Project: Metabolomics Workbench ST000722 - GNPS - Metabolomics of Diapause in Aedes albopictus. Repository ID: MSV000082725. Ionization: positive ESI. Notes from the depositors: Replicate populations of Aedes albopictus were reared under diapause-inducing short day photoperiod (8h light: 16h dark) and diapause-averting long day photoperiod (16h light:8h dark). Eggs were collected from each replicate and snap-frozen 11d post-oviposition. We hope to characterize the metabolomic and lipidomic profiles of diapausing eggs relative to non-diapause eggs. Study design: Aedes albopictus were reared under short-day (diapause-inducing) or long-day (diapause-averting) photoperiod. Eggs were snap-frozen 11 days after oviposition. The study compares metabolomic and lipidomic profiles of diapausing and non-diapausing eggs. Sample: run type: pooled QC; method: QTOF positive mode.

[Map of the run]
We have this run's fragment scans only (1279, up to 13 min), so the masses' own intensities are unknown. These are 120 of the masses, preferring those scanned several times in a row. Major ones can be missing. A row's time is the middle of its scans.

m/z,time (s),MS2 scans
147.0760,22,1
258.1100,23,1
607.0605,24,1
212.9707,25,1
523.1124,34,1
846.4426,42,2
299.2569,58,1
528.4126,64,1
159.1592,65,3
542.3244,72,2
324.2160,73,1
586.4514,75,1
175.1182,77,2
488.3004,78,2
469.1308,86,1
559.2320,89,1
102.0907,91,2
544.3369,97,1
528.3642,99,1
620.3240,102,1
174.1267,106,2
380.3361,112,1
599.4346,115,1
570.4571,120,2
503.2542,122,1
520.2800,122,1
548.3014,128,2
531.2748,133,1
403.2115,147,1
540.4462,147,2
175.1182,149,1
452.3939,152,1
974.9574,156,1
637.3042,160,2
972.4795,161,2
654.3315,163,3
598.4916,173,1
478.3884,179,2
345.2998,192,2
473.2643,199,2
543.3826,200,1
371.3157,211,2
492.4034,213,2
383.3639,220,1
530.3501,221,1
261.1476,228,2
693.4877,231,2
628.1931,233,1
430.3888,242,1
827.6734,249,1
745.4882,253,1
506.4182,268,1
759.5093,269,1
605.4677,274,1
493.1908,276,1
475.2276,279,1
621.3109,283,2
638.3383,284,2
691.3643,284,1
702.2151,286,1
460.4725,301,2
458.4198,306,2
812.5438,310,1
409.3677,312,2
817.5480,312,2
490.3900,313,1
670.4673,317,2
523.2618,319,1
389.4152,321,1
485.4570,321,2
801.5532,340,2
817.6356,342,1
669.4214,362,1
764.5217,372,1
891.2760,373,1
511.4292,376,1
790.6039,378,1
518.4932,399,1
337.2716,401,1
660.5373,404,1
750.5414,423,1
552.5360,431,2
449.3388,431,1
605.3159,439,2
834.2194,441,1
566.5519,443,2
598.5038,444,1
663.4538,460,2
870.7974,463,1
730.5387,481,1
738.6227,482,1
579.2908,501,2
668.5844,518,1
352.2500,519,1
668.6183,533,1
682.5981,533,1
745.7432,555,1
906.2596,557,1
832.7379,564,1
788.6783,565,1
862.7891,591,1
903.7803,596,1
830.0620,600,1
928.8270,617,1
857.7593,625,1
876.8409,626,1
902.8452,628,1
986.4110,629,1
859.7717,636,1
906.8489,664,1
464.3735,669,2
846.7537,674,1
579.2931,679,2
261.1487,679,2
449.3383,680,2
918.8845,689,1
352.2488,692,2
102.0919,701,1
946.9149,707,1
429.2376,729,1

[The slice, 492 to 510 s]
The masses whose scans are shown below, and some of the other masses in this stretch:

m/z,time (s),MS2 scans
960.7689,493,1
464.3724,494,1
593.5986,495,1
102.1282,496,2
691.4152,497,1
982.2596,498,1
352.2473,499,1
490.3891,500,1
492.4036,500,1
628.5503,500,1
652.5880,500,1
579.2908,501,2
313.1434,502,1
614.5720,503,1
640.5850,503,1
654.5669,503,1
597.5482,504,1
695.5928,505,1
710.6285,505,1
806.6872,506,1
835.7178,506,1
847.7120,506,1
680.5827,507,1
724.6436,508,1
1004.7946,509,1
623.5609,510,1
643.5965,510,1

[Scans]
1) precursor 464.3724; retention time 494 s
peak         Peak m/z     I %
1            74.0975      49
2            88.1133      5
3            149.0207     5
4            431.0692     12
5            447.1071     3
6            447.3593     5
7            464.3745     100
Tentative composition C28H50NO4+. Confidence 0.76.

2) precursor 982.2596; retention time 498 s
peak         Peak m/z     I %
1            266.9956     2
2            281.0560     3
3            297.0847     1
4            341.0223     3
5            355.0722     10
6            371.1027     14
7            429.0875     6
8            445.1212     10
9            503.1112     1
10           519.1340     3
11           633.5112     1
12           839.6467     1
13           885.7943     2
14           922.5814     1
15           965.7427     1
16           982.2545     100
Reads as siloxane background ion. Confidence 0.95.

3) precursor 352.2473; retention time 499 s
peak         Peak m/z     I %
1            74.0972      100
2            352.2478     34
The ion is C20H34NO4+. This scan alone may not settle the call. Confidence 0.92.

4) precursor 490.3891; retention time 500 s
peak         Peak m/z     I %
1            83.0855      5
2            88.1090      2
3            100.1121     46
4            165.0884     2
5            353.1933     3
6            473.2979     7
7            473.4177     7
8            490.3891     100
Likely formula C30H51NO4 ([M+H]+, ion C30H52NO4+). This scan alone may not settle the call. Confidence 0.81.

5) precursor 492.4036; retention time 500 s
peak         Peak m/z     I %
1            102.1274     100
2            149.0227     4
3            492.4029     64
Tentative composition C30H54NO4+. This scan alone may not settle the call. Confidence 0.61.

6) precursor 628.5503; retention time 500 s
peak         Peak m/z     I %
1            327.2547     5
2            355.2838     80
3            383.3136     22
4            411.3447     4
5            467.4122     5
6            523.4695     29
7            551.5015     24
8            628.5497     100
Fragment formulas: 551.5015 C35H67O4+, 523.4695 C33H63O4+, 467.4122 C29H55O4+, 411.3447 C25H47O4+, 383.3136 C23H43O4+, 355.2838 C21H39O4+. Likely formula C37H70O6 ([M+NH4]+, ion C37H74NO6+). Confidence 1.00. Class: Glycerolipids.

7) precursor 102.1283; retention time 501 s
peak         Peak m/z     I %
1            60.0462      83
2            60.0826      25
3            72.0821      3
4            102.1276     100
Tentative composition C6H16N+.

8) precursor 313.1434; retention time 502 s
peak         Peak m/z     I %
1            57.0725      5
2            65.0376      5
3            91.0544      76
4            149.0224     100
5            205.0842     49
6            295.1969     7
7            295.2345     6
[M+H]+ of C19H20O4; probably Benzyl butyl phthalate, CCCCOC(=O)c1ccccc1C(=O)OCc1ccccc1 or a near isomer. Confidence 0.80.
Ranked candidates for C19H20O4 [M+H]+:
- Benzyl butyl phthalate, CCCCOC(=O)c1ccccc1C(=O)OCc1ccccc1, p=0.44
- not listed, p=0.56

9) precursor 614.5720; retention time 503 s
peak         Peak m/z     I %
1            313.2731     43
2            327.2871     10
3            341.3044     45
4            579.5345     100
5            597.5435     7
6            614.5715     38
DG 16:0_18:0, C37H72O5, [M+NH4]+; diacylglycerol by its class-specific fragments. Branching and the place of the chain on the backbone are not determined.

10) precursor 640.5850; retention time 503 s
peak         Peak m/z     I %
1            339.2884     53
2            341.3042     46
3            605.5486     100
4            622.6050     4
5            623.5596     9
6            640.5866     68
Assigned ions: 623.5596 C39H75O5+, 605.5486 C39H73O4+, 341.3042 C21H41O3+, 339.2884 C21H39O3+. diacylglycerol; DG 18:0_18:1; C39H74O5; [M+NH4]+. Chain lengths come from the fragments; sn-positions and double-bond positions are open.

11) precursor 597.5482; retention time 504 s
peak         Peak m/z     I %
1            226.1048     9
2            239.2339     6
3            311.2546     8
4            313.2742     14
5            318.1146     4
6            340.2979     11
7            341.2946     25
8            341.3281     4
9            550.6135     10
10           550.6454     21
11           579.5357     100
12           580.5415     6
Appears at about the same time as scan 9, and together they fit one molecule, C37H72O5, as [M+NH4]+ there and [M+H]+ here. That would make the ion C37H73O5+.

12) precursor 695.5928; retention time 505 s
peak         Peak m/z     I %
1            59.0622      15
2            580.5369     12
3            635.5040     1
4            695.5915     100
The ion is C41H79N2O6+. Another ion of the same compound would help confirm this.

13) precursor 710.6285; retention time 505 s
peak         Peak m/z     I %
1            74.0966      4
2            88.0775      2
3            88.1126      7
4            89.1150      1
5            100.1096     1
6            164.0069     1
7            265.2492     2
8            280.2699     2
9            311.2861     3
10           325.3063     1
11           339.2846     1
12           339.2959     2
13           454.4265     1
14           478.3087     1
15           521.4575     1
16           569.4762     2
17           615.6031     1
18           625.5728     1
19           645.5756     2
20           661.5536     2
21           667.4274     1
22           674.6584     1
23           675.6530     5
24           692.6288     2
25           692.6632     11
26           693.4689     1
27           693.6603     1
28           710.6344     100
Fragments with one fitting formula: 88.1126 C5H14N+, 74.0966 C4H12N+. No confident formula. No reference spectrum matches.

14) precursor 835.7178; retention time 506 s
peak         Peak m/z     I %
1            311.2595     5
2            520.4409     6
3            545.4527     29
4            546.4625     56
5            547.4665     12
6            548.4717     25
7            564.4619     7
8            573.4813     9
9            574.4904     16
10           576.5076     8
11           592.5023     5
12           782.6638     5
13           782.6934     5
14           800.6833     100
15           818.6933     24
Precursor loses NH3 to 818.6933, H2O + NH3 to 800.6833. No confident formula. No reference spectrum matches.

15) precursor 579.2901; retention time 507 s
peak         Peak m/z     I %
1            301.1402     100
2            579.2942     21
Tentative composition C32H44NaO8+. This scan alone may not settle the call. Confidence 0.71.

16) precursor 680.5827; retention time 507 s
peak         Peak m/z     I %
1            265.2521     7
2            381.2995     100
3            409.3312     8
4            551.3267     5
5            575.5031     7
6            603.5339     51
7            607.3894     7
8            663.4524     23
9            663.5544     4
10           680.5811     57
Fragment formulas: 603.5339 C39H71O4+, 575.5031 C37H67O4+, 409.3312 C25H45O4+, 381.2995 C23H41O4+. Tentative composition C41H78NO6+.

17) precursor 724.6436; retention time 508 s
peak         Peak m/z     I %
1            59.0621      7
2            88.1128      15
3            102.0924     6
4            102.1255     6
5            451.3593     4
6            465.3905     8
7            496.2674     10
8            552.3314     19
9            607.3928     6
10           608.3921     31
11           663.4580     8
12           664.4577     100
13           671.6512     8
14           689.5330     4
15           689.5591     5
Fragments with one fitting formula: 102.0924 C5H12NO+, 88.1128 C5H14N+. No confident formula. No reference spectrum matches.

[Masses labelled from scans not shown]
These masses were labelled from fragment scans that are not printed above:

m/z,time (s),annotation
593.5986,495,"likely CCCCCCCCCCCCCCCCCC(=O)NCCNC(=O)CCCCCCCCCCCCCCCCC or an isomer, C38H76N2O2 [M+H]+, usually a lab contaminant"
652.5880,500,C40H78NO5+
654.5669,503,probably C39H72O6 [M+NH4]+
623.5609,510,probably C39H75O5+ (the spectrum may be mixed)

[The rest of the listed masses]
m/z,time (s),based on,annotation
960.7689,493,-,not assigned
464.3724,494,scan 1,tentatively C28H50NO4+
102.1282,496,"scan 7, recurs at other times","tentatively C6H16N+ (perhaps background, or a peak's tail)"
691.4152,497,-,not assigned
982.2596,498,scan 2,probably a siloxane background ion
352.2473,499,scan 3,probably C20H34NO4+
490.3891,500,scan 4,probably C30H51NO4 [M+H]+
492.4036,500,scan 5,tentatively C30H54NO4+
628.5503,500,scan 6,probably C37H70O6 [M+NH4]+
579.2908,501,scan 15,tentatively C32H44NaO8+
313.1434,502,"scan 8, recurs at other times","likely Benzyl butyl phthalate or an isomer, C19H20O4 [M+H]+, usually a lab contaminant (perhaps background, or a peak's tail)"
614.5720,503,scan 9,"DG 16:0_18:0, C37H72O5 [M+NH4]+"
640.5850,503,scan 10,"DG 18:0_18:1, C39H74O5 [M+NH4]+"
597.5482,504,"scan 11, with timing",probably [M+H]+ of the molecule that gives 614.5720 (DG 16:0_18:0)
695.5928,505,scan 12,probably C41H79N2O6+
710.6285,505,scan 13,not assigned
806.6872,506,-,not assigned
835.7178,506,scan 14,not assigned
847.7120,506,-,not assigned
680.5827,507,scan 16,tentatively C41H78NO6+
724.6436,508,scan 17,not assigned
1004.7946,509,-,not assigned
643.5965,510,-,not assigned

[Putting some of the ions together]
- At 503 s, 2 masses probably come from one molecule, DG 16:0_18:0 (C37H72O5): 614.5720 [M+NH4]+ and 597.5482 [M+H]+.